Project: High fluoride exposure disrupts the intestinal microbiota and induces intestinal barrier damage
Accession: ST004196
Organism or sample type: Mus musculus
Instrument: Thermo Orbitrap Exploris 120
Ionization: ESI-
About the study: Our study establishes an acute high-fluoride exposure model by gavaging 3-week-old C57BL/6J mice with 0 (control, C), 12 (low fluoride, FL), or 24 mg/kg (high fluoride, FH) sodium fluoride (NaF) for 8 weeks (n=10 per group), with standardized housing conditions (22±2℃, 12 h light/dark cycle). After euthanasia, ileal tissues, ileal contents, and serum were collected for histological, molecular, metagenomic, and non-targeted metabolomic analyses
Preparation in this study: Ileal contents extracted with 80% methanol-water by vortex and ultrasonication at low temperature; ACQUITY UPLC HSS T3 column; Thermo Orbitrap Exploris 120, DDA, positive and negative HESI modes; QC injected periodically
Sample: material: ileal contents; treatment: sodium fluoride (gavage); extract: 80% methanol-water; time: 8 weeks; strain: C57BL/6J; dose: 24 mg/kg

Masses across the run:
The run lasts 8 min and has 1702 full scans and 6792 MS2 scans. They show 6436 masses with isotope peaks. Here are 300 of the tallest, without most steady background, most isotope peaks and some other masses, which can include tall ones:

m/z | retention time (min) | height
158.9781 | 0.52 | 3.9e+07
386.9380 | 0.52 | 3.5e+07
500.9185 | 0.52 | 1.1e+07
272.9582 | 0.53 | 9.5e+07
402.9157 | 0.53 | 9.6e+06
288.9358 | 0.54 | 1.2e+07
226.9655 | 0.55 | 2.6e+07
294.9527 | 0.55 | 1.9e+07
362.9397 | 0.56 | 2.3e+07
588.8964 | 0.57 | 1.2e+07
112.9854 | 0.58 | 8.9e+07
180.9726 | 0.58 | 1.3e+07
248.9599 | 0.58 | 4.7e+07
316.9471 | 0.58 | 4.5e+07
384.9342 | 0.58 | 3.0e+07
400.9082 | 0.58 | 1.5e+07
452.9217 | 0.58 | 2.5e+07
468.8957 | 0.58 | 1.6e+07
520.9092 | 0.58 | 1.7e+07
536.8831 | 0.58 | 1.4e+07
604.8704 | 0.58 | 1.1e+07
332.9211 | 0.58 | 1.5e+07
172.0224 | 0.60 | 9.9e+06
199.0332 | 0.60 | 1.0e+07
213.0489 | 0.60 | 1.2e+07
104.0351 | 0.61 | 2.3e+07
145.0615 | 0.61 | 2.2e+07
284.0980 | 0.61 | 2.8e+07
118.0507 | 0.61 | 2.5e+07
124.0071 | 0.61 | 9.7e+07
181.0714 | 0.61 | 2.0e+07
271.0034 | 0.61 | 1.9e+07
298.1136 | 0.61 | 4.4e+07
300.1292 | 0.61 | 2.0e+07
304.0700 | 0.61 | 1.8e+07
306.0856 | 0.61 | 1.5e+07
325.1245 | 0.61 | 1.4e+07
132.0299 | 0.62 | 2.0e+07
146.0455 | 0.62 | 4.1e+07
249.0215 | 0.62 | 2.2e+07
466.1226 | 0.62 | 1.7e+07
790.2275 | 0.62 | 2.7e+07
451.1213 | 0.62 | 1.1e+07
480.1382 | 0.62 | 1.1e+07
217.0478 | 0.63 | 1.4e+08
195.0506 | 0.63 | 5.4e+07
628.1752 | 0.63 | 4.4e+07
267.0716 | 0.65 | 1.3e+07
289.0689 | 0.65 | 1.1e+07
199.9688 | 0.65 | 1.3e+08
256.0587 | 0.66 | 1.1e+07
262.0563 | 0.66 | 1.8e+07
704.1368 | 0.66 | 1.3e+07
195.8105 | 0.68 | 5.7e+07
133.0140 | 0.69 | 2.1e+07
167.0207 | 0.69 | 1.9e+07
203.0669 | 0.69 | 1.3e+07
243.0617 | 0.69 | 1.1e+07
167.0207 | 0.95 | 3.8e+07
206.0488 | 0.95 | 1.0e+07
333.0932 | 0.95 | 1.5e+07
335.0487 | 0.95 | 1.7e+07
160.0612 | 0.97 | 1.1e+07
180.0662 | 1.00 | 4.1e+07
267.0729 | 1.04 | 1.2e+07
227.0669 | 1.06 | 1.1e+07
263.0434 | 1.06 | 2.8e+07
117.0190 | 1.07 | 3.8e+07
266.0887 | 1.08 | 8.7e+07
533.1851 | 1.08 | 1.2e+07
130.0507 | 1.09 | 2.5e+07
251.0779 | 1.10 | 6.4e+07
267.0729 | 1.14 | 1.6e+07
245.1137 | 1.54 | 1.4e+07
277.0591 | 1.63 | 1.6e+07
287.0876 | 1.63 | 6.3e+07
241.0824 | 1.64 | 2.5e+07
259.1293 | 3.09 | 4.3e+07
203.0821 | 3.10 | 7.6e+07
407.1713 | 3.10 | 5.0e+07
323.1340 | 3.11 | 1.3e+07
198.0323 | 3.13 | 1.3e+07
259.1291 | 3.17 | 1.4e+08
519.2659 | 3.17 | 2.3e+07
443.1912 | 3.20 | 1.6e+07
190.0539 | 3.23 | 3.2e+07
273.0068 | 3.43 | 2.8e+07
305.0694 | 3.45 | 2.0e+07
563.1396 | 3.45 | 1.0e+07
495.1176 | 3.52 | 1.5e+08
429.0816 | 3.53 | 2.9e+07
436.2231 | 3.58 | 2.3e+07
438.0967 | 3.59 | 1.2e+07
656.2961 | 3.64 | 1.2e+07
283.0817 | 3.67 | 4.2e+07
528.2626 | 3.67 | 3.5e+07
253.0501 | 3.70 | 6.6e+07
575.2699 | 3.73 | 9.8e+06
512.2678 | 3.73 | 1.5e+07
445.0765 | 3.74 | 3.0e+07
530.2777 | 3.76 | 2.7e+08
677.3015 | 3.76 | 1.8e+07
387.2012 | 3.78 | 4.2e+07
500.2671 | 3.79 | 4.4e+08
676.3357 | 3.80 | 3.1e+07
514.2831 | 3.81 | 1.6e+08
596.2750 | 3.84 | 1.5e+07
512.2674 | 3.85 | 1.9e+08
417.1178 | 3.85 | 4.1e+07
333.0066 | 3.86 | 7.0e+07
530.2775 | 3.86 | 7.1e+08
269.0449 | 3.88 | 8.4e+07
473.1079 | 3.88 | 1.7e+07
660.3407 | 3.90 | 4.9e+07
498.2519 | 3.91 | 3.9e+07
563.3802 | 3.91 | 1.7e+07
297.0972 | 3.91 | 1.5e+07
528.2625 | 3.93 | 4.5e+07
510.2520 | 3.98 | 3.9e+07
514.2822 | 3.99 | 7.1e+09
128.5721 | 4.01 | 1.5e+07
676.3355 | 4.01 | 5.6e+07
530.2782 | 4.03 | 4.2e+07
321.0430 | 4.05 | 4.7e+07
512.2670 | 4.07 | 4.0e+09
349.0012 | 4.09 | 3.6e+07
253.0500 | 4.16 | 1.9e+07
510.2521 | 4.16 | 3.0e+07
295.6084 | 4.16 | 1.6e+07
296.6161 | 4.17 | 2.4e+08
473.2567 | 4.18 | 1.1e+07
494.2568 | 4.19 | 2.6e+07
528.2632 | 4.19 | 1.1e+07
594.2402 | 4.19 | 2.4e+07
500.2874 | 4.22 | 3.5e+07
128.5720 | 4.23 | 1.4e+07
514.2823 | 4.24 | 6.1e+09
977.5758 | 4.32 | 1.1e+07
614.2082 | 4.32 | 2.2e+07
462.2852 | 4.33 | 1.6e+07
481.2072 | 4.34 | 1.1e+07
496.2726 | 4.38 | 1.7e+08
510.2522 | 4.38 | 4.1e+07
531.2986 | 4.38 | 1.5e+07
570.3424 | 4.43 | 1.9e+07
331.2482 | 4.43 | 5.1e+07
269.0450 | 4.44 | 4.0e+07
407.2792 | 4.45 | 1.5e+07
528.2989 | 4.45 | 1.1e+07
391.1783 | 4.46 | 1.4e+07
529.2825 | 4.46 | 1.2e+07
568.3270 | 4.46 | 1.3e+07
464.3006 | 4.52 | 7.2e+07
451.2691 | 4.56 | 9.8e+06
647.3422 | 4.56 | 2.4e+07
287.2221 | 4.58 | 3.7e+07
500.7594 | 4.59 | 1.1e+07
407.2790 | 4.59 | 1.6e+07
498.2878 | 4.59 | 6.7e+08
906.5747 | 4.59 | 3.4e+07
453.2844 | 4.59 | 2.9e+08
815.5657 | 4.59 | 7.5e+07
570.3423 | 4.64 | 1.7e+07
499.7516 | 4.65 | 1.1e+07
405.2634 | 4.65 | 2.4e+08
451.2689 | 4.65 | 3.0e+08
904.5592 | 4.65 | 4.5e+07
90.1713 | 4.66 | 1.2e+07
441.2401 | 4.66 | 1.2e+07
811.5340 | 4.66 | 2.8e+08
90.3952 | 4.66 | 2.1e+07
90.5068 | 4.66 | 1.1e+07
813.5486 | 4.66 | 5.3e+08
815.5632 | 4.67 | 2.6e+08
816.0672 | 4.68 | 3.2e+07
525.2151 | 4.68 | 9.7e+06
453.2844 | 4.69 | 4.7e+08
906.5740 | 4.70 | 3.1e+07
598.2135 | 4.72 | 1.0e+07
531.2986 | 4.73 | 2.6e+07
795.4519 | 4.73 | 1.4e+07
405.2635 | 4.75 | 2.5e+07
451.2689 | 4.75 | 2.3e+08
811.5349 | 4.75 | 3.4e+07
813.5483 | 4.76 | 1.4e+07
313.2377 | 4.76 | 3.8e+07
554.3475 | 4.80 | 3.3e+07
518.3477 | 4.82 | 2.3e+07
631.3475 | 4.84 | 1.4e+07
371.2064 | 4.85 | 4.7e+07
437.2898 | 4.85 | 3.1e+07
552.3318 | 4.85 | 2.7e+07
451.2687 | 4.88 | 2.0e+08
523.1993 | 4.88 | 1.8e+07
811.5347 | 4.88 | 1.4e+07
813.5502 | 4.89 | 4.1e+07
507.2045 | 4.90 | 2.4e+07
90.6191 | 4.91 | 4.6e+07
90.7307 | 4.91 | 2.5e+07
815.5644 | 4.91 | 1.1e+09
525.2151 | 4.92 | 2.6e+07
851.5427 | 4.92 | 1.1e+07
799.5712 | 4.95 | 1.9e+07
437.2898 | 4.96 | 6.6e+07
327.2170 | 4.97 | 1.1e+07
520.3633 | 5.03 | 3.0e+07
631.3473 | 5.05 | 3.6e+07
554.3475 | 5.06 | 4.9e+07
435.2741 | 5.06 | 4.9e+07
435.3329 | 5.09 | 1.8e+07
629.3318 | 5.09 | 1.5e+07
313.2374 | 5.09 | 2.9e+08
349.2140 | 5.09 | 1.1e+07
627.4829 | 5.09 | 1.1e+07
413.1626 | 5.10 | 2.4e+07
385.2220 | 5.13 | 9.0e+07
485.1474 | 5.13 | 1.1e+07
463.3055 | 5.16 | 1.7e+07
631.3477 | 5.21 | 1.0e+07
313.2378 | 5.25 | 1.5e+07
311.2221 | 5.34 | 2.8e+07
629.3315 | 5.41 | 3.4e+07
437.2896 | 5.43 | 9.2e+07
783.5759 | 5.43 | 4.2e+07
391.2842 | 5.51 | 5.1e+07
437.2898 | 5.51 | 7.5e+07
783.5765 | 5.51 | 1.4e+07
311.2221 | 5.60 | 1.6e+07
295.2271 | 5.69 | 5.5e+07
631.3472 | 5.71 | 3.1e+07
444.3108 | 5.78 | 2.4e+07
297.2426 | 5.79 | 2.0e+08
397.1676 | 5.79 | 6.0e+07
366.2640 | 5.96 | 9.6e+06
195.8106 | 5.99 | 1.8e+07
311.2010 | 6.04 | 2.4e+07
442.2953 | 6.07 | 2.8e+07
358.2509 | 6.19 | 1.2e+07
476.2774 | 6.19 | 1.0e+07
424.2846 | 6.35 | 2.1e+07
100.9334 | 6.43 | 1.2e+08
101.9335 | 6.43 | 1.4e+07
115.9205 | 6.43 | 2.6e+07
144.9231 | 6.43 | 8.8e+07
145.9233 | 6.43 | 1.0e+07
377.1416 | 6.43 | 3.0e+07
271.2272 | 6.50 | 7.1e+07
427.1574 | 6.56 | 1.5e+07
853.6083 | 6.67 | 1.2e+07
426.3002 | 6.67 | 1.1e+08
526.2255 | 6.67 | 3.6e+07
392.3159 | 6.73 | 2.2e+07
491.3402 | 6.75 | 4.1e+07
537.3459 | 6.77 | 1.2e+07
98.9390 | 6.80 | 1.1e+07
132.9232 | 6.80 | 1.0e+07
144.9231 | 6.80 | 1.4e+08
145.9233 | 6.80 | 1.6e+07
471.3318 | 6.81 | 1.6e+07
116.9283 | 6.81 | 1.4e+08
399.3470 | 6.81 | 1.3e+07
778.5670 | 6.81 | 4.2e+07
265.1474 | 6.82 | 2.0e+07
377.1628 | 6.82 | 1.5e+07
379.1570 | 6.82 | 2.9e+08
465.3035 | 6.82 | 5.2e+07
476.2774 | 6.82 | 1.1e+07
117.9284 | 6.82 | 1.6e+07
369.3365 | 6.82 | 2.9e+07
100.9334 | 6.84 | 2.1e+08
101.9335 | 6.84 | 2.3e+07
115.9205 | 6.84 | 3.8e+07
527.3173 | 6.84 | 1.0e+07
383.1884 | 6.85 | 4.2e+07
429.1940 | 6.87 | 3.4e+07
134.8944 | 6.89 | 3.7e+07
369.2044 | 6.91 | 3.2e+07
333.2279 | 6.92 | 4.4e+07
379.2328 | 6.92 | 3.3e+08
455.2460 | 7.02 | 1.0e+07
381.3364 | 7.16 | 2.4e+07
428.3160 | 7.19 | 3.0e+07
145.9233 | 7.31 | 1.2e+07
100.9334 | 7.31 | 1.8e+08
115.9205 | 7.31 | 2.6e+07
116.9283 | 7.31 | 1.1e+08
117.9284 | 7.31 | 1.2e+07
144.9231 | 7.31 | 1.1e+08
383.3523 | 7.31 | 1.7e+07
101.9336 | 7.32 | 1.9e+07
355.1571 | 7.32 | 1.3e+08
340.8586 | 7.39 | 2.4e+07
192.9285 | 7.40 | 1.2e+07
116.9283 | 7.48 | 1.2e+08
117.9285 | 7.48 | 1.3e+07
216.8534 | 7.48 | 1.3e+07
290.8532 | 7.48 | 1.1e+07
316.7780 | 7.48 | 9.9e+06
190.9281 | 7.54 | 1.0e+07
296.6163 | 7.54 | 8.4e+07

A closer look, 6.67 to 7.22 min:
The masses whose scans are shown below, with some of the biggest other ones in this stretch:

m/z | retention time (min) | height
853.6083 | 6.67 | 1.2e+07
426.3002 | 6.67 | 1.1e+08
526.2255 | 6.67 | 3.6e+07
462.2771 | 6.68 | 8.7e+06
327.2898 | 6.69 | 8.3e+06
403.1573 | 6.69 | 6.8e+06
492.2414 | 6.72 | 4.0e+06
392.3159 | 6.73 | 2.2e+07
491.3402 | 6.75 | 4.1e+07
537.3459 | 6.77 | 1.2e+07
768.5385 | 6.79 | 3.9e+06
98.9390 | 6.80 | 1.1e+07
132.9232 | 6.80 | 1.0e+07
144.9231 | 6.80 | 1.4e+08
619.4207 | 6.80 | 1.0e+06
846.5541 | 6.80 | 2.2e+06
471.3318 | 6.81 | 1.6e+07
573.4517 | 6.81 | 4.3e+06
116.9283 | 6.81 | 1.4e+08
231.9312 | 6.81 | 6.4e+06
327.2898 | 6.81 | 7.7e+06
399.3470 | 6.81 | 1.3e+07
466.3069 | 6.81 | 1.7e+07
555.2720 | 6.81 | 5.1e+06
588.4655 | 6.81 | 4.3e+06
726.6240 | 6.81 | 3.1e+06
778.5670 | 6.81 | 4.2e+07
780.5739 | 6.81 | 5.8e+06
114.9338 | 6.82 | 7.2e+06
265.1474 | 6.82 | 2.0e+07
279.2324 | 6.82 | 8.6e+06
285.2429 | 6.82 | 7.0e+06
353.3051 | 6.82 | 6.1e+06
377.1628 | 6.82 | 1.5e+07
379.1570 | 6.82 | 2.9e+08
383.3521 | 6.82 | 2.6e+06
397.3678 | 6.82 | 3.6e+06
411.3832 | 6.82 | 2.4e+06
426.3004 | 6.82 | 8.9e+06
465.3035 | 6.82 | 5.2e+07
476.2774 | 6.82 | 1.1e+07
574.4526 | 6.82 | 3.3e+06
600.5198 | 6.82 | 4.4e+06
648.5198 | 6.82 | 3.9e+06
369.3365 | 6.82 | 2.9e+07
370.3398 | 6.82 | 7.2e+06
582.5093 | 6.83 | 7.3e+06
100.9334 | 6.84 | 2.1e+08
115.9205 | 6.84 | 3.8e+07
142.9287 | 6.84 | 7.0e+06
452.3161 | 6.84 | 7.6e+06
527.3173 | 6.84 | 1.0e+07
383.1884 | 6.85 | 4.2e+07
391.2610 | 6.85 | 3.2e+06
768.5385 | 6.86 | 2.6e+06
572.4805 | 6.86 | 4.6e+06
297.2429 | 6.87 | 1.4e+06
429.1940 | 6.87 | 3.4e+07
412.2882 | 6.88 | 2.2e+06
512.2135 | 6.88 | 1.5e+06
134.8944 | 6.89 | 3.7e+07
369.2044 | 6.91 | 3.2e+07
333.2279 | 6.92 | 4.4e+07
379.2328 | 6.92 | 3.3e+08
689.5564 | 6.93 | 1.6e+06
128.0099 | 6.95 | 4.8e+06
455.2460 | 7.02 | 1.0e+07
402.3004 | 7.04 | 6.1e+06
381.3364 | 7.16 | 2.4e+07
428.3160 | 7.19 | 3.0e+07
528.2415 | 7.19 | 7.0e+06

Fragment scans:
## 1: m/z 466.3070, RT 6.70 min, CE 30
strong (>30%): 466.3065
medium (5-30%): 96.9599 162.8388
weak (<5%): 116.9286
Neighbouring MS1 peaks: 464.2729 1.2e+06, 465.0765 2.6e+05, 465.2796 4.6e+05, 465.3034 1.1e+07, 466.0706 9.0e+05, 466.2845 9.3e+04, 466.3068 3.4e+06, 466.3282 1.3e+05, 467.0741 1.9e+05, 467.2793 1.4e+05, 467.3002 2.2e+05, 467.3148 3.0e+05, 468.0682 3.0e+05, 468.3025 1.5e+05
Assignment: Ion formula C27H45O4S-; adduct and structure open. The selected precursor is its M+1 isotope peak.

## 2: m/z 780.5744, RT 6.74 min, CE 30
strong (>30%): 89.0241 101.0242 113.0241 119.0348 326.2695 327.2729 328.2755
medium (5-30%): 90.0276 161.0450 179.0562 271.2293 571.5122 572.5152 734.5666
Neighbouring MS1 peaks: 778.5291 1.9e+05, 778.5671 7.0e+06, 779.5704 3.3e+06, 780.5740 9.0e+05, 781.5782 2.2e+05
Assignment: Ion formula C41H80NO12-; adduct and structure open. The selected precursor is its M+2 isotope peak.

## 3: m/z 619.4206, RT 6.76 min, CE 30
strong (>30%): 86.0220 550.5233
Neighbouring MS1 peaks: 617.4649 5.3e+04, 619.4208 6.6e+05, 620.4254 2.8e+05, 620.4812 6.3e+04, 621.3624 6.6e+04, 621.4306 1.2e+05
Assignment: Tentative composition C36H59O8-. A better scan would help confirm this.

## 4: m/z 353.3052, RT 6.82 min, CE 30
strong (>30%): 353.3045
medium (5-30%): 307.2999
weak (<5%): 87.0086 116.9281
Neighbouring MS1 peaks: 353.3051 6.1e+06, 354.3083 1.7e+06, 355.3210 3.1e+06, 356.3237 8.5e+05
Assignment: Ion formula C22H41O3-; adduct and structure open. Likely class: Fatty Acyls.

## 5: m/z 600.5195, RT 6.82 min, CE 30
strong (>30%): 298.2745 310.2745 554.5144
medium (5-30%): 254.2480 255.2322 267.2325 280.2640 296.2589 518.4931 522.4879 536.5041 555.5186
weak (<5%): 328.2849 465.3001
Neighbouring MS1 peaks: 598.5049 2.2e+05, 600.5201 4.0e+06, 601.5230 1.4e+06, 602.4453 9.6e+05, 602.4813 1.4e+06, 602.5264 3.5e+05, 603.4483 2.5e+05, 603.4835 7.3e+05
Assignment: Ion formula C35H70NO6-; adduct and structure open. Likely class: Sphingolipids.

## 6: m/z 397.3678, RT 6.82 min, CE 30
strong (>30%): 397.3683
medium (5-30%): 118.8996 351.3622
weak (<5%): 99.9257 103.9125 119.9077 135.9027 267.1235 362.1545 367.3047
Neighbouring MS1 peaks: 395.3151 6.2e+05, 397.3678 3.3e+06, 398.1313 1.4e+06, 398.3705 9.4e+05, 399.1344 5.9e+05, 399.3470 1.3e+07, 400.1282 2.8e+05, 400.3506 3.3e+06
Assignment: Losses from the precursor: CH2O2 to 351.3622. Ion formula C25H49O3-; adduct and structure open.

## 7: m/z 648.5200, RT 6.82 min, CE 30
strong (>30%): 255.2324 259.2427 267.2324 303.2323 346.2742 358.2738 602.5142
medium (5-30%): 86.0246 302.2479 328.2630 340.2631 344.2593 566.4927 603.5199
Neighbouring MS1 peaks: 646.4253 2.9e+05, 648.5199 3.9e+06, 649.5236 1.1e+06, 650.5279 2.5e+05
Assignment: Fragments: 602.5142 C38H68NO4-, 358.2738 C23H36NO2-, 267.2324 C17H31O2-, 259.2427 C19H31-. Ion formula C39H70NO6-; adduct and structure open. Likely class: Sphingolipids.

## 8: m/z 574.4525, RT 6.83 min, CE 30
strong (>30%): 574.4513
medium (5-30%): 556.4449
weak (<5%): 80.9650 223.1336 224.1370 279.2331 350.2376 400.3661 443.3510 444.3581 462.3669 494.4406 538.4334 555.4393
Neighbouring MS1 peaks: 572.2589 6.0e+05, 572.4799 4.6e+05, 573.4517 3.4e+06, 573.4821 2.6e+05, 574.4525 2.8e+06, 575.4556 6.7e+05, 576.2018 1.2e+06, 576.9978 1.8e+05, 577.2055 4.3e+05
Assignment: Tentative composition C36H61O5-. The selected precursor is its M+1 isotope peak.

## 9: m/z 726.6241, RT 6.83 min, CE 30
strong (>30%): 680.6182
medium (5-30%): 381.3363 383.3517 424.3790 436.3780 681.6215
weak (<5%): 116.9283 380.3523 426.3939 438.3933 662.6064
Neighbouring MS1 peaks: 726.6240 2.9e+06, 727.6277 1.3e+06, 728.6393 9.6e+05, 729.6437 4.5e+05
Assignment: Ion formula C43H84NO7-; adduct and structure open.

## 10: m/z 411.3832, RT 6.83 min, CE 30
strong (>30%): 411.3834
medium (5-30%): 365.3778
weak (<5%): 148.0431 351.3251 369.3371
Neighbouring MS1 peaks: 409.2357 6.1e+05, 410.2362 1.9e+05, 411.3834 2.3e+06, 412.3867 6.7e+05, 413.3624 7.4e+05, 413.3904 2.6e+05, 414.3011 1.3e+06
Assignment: Ion formula C26H51O3-; adduct and structure open. Likely class: Fatty Acyls.

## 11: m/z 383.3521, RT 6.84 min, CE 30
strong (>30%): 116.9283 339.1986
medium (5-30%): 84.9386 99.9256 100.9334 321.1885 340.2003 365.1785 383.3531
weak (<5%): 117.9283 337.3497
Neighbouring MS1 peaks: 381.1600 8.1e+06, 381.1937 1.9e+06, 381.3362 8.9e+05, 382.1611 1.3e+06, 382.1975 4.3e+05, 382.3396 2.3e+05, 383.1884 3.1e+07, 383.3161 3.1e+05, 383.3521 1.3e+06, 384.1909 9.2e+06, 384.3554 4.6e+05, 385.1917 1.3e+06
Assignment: Tentative composition C24H47O3-. A better scan would help confirm this. The spectrum may be mixed.

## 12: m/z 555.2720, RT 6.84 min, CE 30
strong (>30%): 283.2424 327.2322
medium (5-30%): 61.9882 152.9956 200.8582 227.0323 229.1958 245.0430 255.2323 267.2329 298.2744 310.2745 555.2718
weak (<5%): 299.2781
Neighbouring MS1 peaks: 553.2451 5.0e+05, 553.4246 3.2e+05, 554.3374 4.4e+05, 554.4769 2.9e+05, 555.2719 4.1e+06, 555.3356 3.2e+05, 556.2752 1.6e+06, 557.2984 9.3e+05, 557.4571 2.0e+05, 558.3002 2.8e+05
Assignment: Assigned product ions: 327.2322 C22H31O2-, 283.2424 C21H31-. [M-H]- of LPG 22:6, C28H45O9P (rule-based lipid annotation). The chain is known only by its carbons and double bonds.

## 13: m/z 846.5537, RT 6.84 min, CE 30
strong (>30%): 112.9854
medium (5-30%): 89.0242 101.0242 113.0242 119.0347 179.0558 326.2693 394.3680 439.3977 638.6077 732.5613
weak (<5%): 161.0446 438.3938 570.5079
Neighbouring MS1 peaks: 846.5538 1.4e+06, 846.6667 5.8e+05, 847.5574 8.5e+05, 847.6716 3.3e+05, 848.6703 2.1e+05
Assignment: Formula: undetermined. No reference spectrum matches.

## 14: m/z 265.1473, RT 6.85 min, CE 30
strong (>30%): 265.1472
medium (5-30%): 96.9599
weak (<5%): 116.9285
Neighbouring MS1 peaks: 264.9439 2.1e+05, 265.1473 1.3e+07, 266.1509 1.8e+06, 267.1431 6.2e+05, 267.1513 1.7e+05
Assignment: [M-H]- of C12H26O4S: Dodecyl sulfate, CCCCCCCCCCCCOS(=O)(=O)O, or an isomer much like it. Likely class: Organic sulfuric acids and derivatives.

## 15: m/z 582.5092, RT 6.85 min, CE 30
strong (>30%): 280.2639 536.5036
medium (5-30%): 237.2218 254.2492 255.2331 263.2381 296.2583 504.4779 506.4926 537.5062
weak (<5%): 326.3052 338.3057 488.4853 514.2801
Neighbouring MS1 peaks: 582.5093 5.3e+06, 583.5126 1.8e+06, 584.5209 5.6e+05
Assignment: Ion formula C35H68NO5-; adduct and structure open. Likely class: Sphingolipids.

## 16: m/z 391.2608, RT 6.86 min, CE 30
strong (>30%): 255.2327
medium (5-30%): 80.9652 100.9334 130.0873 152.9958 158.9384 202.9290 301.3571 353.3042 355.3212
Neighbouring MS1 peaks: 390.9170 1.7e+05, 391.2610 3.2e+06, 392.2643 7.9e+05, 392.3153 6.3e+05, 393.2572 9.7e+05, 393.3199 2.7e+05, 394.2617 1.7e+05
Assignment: Tentative formulas, best first: C21H40ClO4- 0.32. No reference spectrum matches.

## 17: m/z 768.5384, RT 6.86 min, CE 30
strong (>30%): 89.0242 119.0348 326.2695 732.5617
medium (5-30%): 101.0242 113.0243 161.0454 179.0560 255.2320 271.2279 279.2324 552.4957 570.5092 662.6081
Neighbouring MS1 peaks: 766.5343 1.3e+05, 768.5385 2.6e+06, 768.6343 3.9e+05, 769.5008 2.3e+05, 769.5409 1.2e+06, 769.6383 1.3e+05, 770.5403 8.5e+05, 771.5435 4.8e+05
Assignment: Assigned product ions: 326.2695 C19H36NO3-, 119.0348 C4H7O4-, 89.0242 C3H5O3-. Ion C40H79ClNO10-, likely [M+Cl]- of C40H79NO10; structure open.

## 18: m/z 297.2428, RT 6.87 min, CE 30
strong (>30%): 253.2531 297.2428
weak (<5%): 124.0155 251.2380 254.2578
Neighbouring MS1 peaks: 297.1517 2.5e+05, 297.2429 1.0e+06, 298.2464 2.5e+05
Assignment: Fragment formulas: 253.2531 C17H33O-, 251.2380 C17H31O-. Ion formula C18H33O3-; adduct and structure open. Likely class: Fatty Acyls. Possibly formed in the source.

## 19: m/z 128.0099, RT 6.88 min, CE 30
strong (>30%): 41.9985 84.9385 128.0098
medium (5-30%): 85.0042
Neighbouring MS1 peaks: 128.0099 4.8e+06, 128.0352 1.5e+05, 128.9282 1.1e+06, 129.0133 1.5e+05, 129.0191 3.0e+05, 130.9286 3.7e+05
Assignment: Assigned product ions: 85.0042 C2HN2O2-, 41.9985 CNO-. Ion formula C3H2N3O3-; adduct and structure open.

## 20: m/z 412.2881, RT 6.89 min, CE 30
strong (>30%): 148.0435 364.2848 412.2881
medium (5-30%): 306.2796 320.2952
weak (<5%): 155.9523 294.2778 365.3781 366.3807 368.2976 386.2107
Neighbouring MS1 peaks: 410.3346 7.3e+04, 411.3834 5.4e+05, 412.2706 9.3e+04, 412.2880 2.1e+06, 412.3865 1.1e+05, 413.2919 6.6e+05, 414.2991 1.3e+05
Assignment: Losses from the precursor: CH4S to 364.2848. Assigned product ions: 364.2848 C22H38NO3-, 148.0435 C5H10NO2S-. A weak lead: FA 18:1 amide of methionine, C23H43NO3S, [M-H]-.

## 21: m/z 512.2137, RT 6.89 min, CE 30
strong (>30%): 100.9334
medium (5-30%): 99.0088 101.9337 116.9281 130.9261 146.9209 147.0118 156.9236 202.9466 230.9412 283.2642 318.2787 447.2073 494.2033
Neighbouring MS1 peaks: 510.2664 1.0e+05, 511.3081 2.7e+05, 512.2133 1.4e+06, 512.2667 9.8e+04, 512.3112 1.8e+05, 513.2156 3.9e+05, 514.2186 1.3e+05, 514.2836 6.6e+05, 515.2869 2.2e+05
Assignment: Losses from the precursor: H2O to 494.2033. Formula: undetermined. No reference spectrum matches.

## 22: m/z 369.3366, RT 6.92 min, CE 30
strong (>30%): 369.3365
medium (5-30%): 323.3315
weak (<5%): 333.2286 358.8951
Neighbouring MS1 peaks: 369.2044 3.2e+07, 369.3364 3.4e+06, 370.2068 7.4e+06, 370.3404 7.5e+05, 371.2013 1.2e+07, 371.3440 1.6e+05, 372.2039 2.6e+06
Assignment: Ion formula C23H45O3-; adduct and structure open. Likely class: Fatty Acyls.

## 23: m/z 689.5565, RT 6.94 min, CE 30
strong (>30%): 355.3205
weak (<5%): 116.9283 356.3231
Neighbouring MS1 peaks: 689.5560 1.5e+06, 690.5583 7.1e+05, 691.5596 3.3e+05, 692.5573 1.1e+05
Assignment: Tentative formulas, best first: C39H77O9- 0.77; C40H73N4O5- 0.15. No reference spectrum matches.

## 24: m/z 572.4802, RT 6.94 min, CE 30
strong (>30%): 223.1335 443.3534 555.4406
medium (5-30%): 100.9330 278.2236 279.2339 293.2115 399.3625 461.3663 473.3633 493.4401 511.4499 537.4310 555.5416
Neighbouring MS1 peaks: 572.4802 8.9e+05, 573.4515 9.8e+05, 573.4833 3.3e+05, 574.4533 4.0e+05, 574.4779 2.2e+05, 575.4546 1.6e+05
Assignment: Tentative formulas, best first: C33H67NO4P- 0.20. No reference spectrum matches.

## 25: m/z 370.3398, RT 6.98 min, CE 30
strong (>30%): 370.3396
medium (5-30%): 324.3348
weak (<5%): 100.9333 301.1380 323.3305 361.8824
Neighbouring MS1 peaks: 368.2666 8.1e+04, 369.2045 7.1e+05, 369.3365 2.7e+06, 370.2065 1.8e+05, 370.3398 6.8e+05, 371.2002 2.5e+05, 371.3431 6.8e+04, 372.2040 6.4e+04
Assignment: Losses from the precursor: CH2O2 to 324.3348. Ion formula C23H45O3-; adduct and structure open. The selected precursor is its M+1 isotope peak.

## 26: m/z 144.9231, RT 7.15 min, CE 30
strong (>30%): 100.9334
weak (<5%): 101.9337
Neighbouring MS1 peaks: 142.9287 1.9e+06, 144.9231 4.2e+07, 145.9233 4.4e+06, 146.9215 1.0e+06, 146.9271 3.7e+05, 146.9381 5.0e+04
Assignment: Likely inorganic or metal-containing ion. A better scan would help confirm this.

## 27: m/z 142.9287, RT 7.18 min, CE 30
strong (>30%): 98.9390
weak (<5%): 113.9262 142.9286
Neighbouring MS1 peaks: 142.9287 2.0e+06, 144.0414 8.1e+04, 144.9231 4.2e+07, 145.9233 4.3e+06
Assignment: Likely inorganic or metal-containing ion. A better scan would help confirm this.

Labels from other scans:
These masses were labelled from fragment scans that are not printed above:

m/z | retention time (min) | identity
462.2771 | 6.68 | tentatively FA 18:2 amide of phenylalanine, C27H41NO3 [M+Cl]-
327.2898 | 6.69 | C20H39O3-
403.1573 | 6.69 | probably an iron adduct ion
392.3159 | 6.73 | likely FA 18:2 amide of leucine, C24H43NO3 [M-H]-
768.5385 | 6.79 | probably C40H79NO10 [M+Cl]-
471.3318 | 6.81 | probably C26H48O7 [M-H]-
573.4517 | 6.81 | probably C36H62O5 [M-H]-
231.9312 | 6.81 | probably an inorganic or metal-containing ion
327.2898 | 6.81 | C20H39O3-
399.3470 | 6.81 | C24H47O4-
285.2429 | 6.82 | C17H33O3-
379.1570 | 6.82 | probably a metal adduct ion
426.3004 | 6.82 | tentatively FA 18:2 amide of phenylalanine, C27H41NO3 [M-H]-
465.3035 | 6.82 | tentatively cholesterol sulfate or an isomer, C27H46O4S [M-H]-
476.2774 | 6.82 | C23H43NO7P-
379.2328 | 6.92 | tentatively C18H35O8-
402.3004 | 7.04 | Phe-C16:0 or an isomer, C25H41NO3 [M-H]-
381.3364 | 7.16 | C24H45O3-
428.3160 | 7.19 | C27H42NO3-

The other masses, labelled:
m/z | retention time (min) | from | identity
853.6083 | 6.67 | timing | probably [2M-H]- of the molecule that gives 462.2771 (tentatively FA 18:2 amide of phenylalanine)
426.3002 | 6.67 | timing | probably [M-H]- of the molecule that gives 462.2771 (tentatively FA 18:2 amide of phenylalanine)
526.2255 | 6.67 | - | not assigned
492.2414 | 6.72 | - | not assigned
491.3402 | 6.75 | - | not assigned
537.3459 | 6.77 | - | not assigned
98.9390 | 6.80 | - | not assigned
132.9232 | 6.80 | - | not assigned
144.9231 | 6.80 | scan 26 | probably an inorganic or metal-containing ion
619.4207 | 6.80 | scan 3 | tentatively C36H59O8-
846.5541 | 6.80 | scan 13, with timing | probably [M+CF3COO]- of the molecule that gives 768.5385 (C40H79NO10)
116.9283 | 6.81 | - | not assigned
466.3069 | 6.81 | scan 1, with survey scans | probably an isotope peak of 465.3035
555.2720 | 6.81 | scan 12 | LPG 22:6, C28H45O9P [M-H]-
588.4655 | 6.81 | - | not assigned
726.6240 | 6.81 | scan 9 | C43H84NO7-
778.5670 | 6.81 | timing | probably [M+HCOO]- of the molecule that gives 768.5385 (C40H79NO10)
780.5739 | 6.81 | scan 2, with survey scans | probably an isotope peak of 778.5670
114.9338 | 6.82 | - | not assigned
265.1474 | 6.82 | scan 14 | Dodecyl sulfate or an isomer, C12H26O4S [M-H]-, usually a lab contaminant
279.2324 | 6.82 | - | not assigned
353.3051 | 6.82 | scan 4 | C22H41O3-
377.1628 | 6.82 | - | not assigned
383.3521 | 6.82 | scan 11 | tentatively C24H47O3- (the spectrum may be mixed)
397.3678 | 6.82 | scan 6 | probably C25H49O3-
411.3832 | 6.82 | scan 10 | C26H51O3-
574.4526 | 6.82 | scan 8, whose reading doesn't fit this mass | not assigned
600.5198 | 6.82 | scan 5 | C35H70NO6-
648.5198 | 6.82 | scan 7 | C39H70NO6-
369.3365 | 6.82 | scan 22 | C23H45O3-
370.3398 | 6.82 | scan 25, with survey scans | probably an isotope peak of 369.3365
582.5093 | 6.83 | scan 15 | C35H68NO5-
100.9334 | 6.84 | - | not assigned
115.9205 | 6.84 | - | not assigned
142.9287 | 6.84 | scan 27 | probably an inorganic or metal-containing ion
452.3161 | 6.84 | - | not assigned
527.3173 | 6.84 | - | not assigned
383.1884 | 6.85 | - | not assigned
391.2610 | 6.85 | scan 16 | not assigned
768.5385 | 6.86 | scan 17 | probably C40H79NO10 [M+Cl]-
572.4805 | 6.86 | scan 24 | not assigned
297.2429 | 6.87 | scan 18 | C18H33O3-
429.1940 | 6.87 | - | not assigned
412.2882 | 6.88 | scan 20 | tentatively FA 18:1 amide of methionine, C23H43NO3S [M-H]-
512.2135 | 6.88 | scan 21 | not assigned
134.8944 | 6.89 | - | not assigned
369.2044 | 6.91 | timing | probably [M+Cl]- of the molecule that gives 379.2328 (tentatively C17H34O6)
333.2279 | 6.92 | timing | probably [M-H]- of the molecule that gives 379.2328 (tentatively C17H34O6)
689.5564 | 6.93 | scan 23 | not assigned
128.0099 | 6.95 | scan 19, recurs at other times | C3H2N3O3- (perhaps background, or a peak's tail)
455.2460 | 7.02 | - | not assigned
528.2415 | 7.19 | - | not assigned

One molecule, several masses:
- At 6.68 min, 3 masses probably come from one molecule, tentatively FA 18:2 amide of phenylalanine (C27H41NO3): 462.2771 [M+Cl]-, 426.3002 [M-H]- and 853.6083 [2M-H]-.
- At 6.79 min, 3 masses probably come from one molecule, C40H79NO10: 768.5385 [M+Cl]-, 778.5670 [M+HCOO]- and 846.5541 [M+CF3COO]-.
- At 6.92 min, 3 masses probably come from one molecule, C17H34O6: 379.2328 [M+HCOO]-, 333.2279 [M-H]- and 369.2044 [M+Cl]-.